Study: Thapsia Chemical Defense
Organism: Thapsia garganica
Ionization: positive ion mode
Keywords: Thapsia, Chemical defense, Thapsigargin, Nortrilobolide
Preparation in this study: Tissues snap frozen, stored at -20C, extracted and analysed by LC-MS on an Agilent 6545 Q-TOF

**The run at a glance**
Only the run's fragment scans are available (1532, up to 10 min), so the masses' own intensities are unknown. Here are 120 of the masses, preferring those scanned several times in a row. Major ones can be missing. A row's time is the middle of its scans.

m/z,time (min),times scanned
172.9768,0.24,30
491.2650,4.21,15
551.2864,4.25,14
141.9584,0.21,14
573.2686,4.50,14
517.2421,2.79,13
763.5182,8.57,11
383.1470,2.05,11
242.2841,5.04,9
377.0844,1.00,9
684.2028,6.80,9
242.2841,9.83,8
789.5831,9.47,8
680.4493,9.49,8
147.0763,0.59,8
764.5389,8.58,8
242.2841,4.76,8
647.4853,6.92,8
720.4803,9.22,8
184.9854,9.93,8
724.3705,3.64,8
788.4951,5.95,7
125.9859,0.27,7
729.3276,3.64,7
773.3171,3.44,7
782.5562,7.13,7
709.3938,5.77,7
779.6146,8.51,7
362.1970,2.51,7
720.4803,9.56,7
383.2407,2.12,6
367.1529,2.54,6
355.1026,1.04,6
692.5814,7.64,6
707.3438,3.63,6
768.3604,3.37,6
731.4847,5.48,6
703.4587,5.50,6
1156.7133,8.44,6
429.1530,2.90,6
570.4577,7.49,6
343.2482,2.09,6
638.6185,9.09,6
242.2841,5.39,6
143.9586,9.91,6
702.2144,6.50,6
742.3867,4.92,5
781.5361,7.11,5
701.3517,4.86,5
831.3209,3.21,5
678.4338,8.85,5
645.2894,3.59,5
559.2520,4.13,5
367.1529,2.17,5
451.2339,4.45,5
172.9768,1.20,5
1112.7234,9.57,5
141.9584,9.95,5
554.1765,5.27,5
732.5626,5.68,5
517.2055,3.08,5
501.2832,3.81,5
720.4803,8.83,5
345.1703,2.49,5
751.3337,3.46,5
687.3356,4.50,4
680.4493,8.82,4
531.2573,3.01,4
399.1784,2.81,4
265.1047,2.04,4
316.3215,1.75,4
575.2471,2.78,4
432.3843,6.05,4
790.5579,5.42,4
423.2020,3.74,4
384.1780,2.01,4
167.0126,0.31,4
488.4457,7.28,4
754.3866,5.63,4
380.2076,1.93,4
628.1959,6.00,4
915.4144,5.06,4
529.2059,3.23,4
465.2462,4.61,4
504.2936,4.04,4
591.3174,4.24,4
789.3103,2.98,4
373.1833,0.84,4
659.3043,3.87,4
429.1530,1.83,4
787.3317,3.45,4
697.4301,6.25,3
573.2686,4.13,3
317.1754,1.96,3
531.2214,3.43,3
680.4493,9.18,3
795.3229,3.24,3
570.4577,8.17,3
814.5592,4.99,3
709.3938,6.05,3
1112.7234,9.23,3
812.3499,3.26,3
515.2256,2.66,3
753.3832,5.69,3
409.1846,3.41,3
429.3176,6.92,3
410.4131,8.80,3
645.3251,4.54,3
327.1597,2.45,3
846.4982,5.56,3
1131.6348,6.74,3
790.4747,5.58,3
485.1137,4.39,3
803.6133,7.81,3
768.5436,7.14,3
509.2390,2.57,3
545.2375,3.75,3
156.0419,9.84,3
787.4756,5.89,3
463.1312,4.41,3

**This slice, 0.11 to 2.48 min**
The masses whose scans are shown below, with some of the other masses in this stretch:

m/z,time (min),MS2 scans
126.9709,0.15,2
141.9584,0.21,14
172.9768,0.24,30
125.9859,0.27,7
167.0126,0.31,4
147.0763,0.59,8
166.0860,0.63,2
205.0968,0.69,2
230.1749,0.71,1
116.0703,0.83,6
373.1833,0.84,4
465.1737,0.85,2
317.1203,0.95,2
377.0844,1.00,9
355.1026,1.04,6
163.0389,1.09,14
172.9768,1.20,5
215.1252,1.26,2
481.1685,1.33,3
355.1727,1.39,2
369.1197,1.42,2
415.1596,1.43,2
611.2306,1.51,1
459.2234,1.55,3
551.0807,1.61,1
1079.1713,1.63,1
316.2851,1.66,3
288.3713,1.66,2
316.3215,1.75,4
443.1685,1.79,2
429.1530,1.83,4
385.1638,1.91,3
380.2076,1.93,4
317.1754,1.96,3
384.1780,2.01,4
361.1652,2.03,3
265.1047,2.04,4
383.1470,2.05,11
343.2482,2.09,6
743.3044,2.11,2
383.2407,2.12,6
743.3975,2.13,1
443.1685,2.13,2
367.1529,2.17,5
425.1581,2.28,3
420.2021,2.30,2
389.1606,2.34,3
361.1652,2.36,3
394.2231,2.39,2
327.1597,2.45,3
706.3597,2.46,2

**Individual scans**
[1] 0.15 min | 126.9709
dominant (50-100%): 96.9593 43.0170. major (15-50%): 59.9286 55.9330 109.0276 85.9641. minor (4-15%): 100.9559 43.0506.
Precursor loses CH2O to 96.9593. No confident formula. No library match.

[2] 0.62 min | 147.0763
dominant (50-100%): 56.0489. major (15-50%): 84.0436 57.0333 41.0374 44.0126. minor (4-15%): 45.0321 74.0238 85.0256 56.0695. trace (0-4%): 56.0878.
[M+H]+ of C5H10N2O3. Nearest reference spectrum Glutamine, N=C(O)CCC(N)C(=O)O; the fit is partial, so an isomer is as likely.
Assigned peaks:
- m/z 41.0374 C3H5+ (C2H6N2O3 lost)
- m/z 44.0126 CH2NO+ (C4H9NO2 lost)
- m/z 56.0489 C3H6N+ (C2H5NO3 lost)
- m/z 57.0333 C3H5O+ (C2H6N2O2 lost)
- m/z 84.0436 C4H6NO+ (CH5NO2 lost)

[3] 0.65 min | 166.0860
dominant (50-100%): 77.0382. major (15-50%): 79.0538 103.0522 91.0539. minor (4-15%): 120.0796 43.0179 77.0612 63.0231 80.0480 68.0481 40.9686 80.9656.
Ion formula C9H12NO2+; adduct and structure open. (p = 0.92).
Assigned peaks:
- m/z 43.0179 C2H3O+ (C7H9NO lost)
- m/z 63.0231 C5H3+ (C4H9NO2 lost)
- m/z 68.0481 C4H6N+ (C5H6O2 lost)
- m/z 77.0382 C6H5+ (C3H7NO2 lost)
- m/z 79.0538 C6H7+ (C3H5NO2 lost)
- m/z 91.0539 C7H7+ (C2H5NO2 lost)
- m/z 120.0796 C8H10N+ (CH2O2 lost)

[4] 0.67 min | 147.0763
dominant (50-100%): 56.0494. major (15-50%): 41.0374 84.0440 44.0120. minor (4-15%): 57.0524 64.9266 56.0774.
Level 2: Glutamine | C5H10N2O3 | [M+H]+ | N=C(O)CCC(N)C(=O)O.
Assigned peaks:
- m/z 41.0374 C3H5+ (C2H6N2O3 lost)
- m/z 44.0120 CH2NO+ (C4H9NO2 lost)
- m/z 56.0494 C3H6N+ (C2H5NO3 lost)
- m/z 84.0440 C4H6NO+ (CH5NO2 lost)

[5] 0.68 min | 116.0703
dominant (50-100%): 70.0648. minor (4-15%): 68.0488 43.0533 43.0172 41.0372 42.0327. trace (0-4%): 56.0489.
Neutral formula C5H9NO2 ([M+H]+); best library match Proline, SMILES O=C(O)C1CCCN1.
Assigned peaks:
- m/z 42.0327 C2H4N+ (C3H6O2 lost)
- m/z 43.0533 C3H7+ (C2H3NO2 lost)
- m/z 68.0488 C4H6N+ (CH4O2 lost)
- m/z 70.0648 C4H8N+ pyrrolinium (proline/pyrrolidine immonium)

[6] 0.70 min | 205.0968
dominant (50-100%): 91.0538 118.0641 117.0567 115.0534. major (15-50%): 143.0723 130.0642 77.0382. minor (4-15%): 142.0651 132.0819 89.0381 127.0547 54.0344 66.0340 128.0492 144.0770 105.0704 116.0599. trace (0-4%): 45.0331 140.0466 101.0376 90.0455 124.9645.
C11H13N2O2+; most likely C11H12N2O2 as [M+H]+. No structure assigned. (p = 0.96).
Assigned peaks:
- m/z 54.0344 C3H4N+ (C8H9NO2 lost)
- m/z 66.0340 C4H4N+ (C7H9NO2 lost)
- m/z 77.0382 C6H5+ (C5H8N2O2 lost)
- m/z 89.0381 C7H5+ (C4H8N2O2 lost)
- m/z 91.0538 C7H7+ (C4H6N2O2 lost)
- m/z 105.0704 C8H9+ (C3H4N2O2 lost)
- m/z 115.0534 C9H7+ (C2H6N2O2 lost)
- m/z 117.0567 C8H7N+•
- m/z 118.0641 C8H8N+ (C3H5NO2 lost)
- m/z 127.0547 C10H7+ (CH6N2O2 lost)
- m/z 128.0492 C9H6N+ (C2H7NO2 lost)
- m/z 130.0642 C9H8N+ (C2H5NO2 lost)
- m/z 142.0651 C10H8N+ (CH5NO2 lost)
- m/z 143.0723 C10H9N+•

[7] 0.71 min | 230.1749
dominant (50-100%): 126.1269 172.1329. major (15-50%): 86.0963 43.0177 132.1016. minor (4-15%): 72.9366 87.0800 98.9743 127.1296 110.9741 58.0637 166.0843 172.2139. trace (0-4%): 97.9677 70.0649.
C12H24NO3+; most likely C12H23NO3 as [M+H]+. No structure assigned. (p = 0.87).
Assigned peaks:
- m/z 43.0177 C2H3O+ (C10H21NO2 lost)
- m/z 86.0963 C5H12N+ (C7H12O3 lost)
- m/z 87.0800 C5H11O+ (C7H13NO2 lost)
- m/z 126.1269 C8H16N+ (C4H8O3 lost)
- m/z 132.1016 C6H14NO2+ (C6H10O lost)
- m/z 172.1329 C9H18NO2+ (C3H6O lost)
Ranked candidates for C12H23NO3 [M+H]+:
- 4-methyl-2-[(2-methyl-4-oxopentan-2-yl)amino]pentanoic acid, CC(=O)CC(C)(C)NC(CC(C)C)C(=O)O: 8%
- CCC(C)C(NC(C)(C)CC(C)=O)C(=O)O (in silico): 5%
- none of these: 87%

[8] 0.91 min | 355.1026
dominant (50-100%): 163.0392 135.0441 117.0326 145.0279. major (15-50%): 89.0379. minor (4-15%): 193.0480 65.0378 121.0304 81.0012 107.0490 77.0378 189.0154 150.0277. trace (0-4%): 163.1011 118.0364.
Putatively Chlorogenic Acid (C16H18O9, [M+H]+): O=C(C=Cc1ccc(O)c(O)c1)OC1CC(O)(C(=O)O)CC(O)C1O The spectrum does not separate it from Cryptochlorogenic acid (O=C(C=Cc1ccc(O)c(O)c1)OC1C(O)CC(O)(C(=O)O)CC1O).
Assigned peaks:
- m/z 65.0378 C5H5+
- m/z 77.0378 C6H5+
- m/z 89.0379 C7H5+
- m/z 107.0490 C7H7O+
- m/z 117.0326 C8H5O+
- m/z 135.0441 C8H7O2+
- m/z 145.0279 C9H5O2+
- m/z 163.0392 C9H7O3+ (C7H12O6 lost)

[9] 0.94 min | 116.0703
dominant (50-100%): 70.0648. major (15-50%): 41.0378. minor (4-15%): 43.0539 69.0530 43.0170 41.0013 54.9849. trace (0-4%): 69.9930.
C5H10NO2+; most likely C5H9NO2 as [M+H]+. No structure assigned. (p = 0.96).
Assigned peaks:
- m/z 41.0013 C2HO+ (C3H9NO lost)
- m/z 41.0378 C3H5+ (C2H5NO2 lost)
- m/z 43.0170 C2H3O+ (C3H7NO lost)
- m/z 43.0539 C3H7+ (C2H3NO2 lost)
- m/z 70.0648 C4H8N+ (CH2O2 lost)
Ranked candidates for C5H9NO2 [M+H]+:
- Proline, O=C(O)C1CCCN1: 43%
- 2-(prop-1-enylamino)acetic acid, CC=CNCC(=O)O: 11%
- none of these: 46%

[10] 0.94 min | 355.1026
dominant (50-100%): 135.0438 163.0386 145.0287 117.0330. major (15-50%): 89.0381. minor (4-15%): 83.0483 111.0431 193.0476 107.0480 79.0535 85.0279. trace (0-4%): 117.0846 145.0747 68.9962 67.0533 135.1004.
Neutral formula C16H18O9 ([M+H]+); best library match Chlorogenic Acid, SMILES O=C(C=Cc1ccc(O)c(O)c1)OC1CC(O)(C(=O)O)CC(O)C1O. Ambiguous: Cryptochlorogenic acid (O=C(C=Cc1ccc(O)c(O)c1)OC1C(O)CC(O)(C(=O)O)CC1O) fits too.
Assigned peaks:
- m/z 67.0533 C5H7+
- m/z 79.0535 C6H7+
- m/z 83.0483 C5H7O+
- m/z 85.0279 C4H5O2+
- m/z 89.0381 C7H5+
- m/z 107.0480 C7H7O+
- m/z 111.0431 C6H7O2+
- m/z 117.0330 C8H5O+
- m/z 135.0438 C8H7O2+
- m/z 145.0287 C9H5O2+
- m/z 163.0386 C9H7O3+ (C7H12O6 lost)

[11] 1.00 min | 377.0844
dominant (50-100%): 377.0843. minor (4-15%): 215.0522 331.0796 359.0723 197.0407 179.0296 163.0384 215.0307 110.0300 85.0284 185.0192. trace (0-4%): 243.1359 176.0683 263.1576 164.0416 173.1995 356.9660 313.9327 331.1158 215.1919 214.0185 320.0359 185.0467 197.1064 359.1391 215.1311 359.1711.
Elutes with scan 8, and together they fit one molecule, C16H18O9, as [M+H]+ there and [M+Na]+ here. C16H18O9, [M+Na]+: Chlorogenic Acid or an isomer (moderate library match). O=C(C=Cc1ccc(O)c(O)c1)OC1CC(O)(C(=O)O)CC(O)C1O.
Assigned peaks:
- m/z 163.0384 C9H7O3+
- m/z 185.0192 C9H6NaO3+ (C7H12O6 lost)
- m/z 197.0407 C7H10NaO5+ (C9H8O4 lost)
- m/z 215.0522 C7H12NaO6+ (C9H6O3 lost)
- m/z 331.0796 C15H16NaO7+ (CH2O2 lost)
- m/z 359.0723 C16H16NaO8+ (H2O lost)
- m/z 377.0843 precursor

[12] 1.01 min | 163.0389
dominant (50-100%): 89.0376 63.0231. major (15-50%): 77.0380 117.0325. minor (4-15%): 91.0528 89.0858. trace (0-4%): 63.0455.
Ion formula C9H7O3+; adduct and structure open. (p = 1.00).
Assigned peaks:
- m/z 63.0231 C5H3+ (C4H4O3 lost)
- m/z 77.0380 C6H5+ (C3H2O3 lost)
- m/z 89.0376 C7H5+ (C2H2O3 lost)
- m/z 91.0528 C7H7+ (C2O3 lost)
- m/z 117.0325 C8H5O+ (CH2O2 lost)

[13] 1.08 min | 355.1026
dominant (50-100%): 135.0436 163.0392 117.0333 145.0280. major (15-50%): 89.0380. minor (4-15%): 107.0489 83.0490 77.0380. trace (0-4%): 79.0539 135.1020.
[M+H]+, C16H18O9, O=C(C=Cc1ccc(O)c(O)c1)OC1CC(O)(C(=O)O)CC(O)C1O, Chlorogenic Acid [level 2] Could also be Cryptochlorogenic acid (O=C(C=Cc1ccc(O)c(O)c1)OC1C(O)CC(O)(C(=O)O)CC1O).
Assigned peaks:
- m/z 77.0380 C6H5+
- m/z 79.0539 C6H7+
- m/z 83.0490 C5H7O+
- m/z 89.0380 C7H5+
- m/z 107.0489 C7H7O+
- m/z 117.0333 C8H5O+
- m/z 135.0436 C8H7O2+
- m/z 145.0280 C9H5O2+
- m/z 163.0392 C9H7O3+ (C7H12O6 lost)

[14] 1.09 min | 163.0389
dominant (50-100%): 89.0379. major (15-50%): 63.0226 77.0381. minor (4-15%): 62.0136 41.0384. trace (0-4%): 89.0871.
Ion formula C9H7O3+; adduct and structure open. Possibly formed in the source. (p = 1.00).
Assigned peaks:
- m/z 63.0226 C5H3+ (C4H4O3 lost)
- m/z 77.0381 C6H5+ (C3H2O3 lost)
- m/z 89.0379 C7H5+ (C2H2O3 lost)

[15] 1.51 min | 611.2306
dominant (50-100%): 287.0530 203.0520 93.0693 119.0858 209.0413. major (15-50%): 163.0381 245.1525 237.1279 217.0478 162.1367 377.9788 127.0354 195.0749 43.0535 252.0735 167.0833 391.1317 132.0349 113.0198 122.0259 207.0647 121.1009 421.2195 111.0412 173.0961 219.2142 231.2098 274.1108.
By mass alone: 121.1009 C9H13+, 119.0858 C9H11+, 93.0693 C7H9+, 43.0535 C3H7+. No confident formula. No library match.

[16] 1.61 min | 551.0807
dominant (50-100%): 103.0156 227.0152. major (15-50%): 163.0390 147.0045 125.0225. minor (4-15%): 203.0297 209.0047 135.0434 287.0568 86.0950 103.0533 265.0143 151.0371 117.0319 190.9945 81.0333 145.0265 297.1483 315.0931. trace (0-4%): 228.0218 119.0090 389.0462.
Tentatively O=C(C=Cc1ccc(O)c(O)c1)OC1C=C(C(=O)O)OC(C(=O)O)C1OC(=O)C=Cc1ccc(O)c(O)c1 or a related isomer (C25H20O13, [M+Na]+). (p = 0.64).
Assigned peaks:
- m/z 81.0333 C5H5O+
- m/z 103.0156 C5H4NaO+
- m/z 103.0533 C8H7+
- m/z 117.0319 C8H5O+
- m/z 125.0225 C6H5O3+
- m/z 135.0434 C8H7O2+
- m/z 145.0265 C7H6NaO2+
- m/z 147.0045 C6H4NaO3+
- m/z 151.0371 C6H8NaO3+
- m/z 163.0390 C9H7O3+
- m/z 190.9945 C7H4NaO5+
- m/z 203.0297 C9H8NaO4+
- m/z 209.0047 C7H6NaO6+
- m/z 227.0152 C7H8NaO7+
- m/z 265.0143 C6H10NaO10+
Ranked candidates for C25H20O13 [M+Na]+:
- O=C(C=Cc1ccc(O)c(O)c1)OC1C=C(C(=O)O)OC(C(=O)O)C1OC(=O)C=Cc1ccc(O)c(O)c1: 50%
- none of these: 50%

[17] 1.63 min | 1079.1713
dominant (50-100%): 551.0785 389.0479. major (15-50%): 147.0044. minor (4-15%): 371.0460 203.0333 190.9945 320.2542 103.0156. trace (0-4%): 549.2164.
Elutes with scan 16, and together they fit one molecule, C25H20O13, as [M+Na]+ there and [2M+Na]+ here. That would make the ion C50H40NaO26+.

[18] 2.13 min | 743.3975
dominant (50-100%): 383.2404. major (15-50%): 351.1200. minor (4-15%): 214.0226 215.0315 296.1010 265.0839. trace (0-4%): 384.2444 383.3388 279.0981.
Ranked ion formulas (unconfirmed): C39H60NaO12+, score 0.11. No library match.

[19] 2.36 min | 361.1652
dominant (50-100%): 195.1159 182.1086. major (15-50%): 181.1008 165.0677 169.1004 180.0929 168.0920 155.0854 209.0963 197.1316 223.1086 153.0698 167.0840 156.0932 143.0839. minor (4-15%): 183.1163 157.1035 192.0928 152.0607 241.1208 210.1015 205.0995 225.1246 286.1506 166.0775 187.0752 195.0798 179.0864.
C20H25O6+; most likely C20H24O6 as [M+H]+. No structure assigned. (p = 0.94).
Assigned peaks:
- m/z 143.0839 C11H11+
- m/z 153.0698 C12H9+
- m/z 155.0854 C12H11+
- m/z 156.0932 C12H12+•
- m/z 167.0840 C13H11+ (C7H14O6 lost)
- m/z 168.0920 C13H12+•
- m/z 169.1004 C13H13+ (C7H12O6 lost)
- m/z 180.0929 C14H12+•
- m/z 181.1008 C14H13+ (C6H12O6 lost)
- m/z 182.1086 C14H14+•
- m/z 183.1163 C14H15+ (C6H10O6 lost)
- m/z 187.0752 C12H11O2+ (C8H14O4 lost)
- m/z 195.0798 C14H11O+ (C6H14O5 lost)
- m/z 195.1159 C15H15+ (C5H10O6 lost)
- m/z 197.1316 C15H17+ (C5H8O6 lost)
- m/z 209.0963 C15H13O+ (C5H12O5 lost)
- m/z 241.1208 C16H17O2+ (C4H8O4 lost)

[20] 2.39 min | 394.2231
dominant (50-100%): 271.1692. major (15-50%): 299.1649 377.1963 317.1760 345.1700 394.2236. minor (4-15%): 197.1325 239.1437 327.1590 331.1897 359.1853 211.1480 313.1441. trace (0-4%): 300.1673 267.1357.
C21H32NO6+; most likely C21H28O6 as [M+NH4]+. No structure assigned. (p = 0.99). Likely class: Prenol lipids.
Assigned peaks:
- m/z 197.1325 C15H17+ (C6H15NO6 lost)
- m/z 211.1480 C16H19+ (C5H13NO6 lost)
- m/z 271.1692 C18H23O2+ (C3H9NO4 lost)
- m/z 299.1649 C19H23O3+
- m/z 313.1441 C19H21O4+
- m/z 317.1760 C19H25O4+ (C2H7NO2 lost)
- m/z 327.1590 C20H23O4+
- m/z 331.1897 C20H27O4+ (CH5NO2 lost)
- m/z 345.1700 C20H25O5+
- m/z 359.1853 C21H27O5+ (H2O + NH3 lost)
- m/z 377.1963 C21H29O6+ (NH3 lost)
- m/z 394.2236 precursor

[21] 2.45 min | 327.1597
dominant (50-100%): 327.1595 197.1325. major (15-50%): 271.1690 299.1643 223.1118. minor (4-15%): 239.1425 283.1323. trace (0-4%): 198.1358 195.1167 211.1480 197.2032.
Tentative composition C20H23O4+. (p = 0.87).
Assigned peaks:
- m/z 197.1325 C15H17+ (C5H6O4 lost)
- m/z 223.1118 C16H15O+ (C4H8O3 lost)
- m/z 239.1425 C17H19O+ (C3H4O3 lost)
- m/z 271.1690 C18H23O2+ (C2O2 lost)
- m/z 283.1323 C18H19O3+ (C2H4O lost)
- m/z 299.1643 C19H23O3+ (CO lost)
- m/z 327.1595 precursor

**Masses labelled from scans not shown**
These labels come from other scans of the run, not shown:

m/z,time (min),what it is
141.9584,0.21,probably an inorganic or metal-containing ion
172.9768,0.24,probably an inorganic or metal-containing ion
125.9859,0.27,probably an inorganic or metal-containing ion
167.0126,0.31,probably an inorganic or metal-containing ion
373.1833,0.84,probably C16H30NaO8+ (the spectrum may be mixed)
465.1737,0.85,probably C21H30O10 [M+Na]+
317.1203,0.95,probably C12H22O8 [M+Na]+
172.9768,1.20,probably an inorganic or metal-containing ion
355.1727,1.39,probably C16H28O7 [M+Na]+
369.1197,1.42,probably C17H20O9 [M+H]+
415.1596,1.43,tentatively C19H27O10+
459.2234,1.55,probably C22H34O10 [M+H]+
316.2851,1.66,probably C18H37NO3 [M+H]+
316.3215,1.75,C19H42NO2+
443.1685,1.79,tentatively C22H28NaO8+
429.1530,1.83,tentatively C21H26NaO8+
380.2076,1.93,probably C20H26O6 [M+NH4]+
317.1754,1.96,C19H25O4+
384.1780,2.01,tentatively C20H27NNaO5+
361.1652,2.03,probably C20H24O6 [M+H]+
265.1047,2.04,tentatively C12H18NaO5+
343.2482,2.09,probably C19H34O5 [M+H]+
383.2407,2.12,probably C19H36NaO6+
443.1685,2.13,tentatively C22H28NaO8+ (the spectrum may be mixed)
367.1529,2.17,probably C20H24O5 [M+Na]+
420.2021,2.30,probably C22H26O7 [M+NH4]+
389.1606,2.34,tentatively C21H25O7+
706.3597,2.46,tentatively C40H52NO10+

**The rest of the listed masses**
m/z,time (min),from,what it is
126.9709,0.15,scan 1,unlabelled
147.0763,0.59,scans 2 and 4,"putatively Glutamine, C5H10N2O3 [M+H]+"
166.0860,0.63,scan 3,C9H12NO2+
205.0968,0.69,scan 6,probably C11H12N2O2 [M+H]+
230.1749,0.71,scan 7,probably C12H23NO3 [M+H]+
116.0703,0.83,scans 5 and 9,"putatively Proline, C5H9NO2 [M+H]+"
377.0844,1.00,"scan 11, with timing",probably [M+Na]+ of the molecule that gives 355.1026 (putatively Chlorogenic Acid or an isomer)
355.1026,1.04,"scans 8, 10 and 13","putatively Chlorogenic Acid or an isomer, C16H18O9 [M+H]+"
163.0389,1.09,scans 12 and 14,C9H7O3+
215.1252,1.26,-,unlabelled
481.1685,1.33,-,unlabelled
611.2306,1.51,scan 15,unlabelled
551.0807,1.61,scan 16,"tentatively O=C(C=Cc1ccc(O)c(O)c1)OC1C=C(C(=O)O)OC(C(=O)O)C1OC(=O)C=Cc1ccc(O)c(O)c1 or an isomer, C25H20O13 [M+Na]+"
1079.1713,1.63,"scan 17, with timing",probably [2M+Na]+ of the molecule that gives 551.0807 (C25H20O13)
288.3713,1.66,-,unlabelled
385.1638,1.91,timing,probably [M+Na]+ of the molecule that gives 380.2076 (C20H26O6)
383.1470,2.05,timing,probably [M+Na]+ of the molecule that gives 361.1652 (C20H24O6)
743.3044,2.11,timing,probably [2M+Na]+ of the molecule that gives 361.1652 (C20H24O6)
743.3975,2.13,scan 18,unlabelled
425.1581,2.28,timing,probably [M+Na]+ of the molecule that gives 420.2021 (C22H26O7)
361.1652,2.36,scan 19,probably C20H24O6 [M+H]+
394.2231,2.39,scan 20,probably C21H28O6 [M+NH4]+
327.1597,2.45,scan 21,tentatively C20H23O4+

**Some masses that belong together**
- At 1.04 min, 2 masses probably come from one molecule, putatively Chlorogenic Acid or an isomer (C16H18O9): 355.1026 [M+H]+ and 377.0844 [M+Na]+.
- At 1.61 min, 2 masses probably come from one molecule, tentatively O=C(C=Cc1ccc(O)c(O)c1)OC1C=C(C(=O)O)OC(C(=O)O)C1OC(=O)C=Cc1ccc(O)c(O)c1 or an isomer (C25H20O13): 551.0807 [M+Na]+ and 1079.1713 [2M+Na]+.
- At 1.93 min, 2 masses probably come from one molecule, C20H26O6: 380.2076 [M+NH4]+ and 385.1638 [M+Na]+.
- At 2.03 min, 3 masses probably come from one molecule, C20H24O6: 361.1652 [M+H]+, 383.1470 [M+Na]+ and 743.3044 [2M+Na]+.
- At 2.30 min, 2 masses probably come from one molecule, C22H26O7: 420.2021 [M+NH4]+ and 425.1581 [M+Na]+.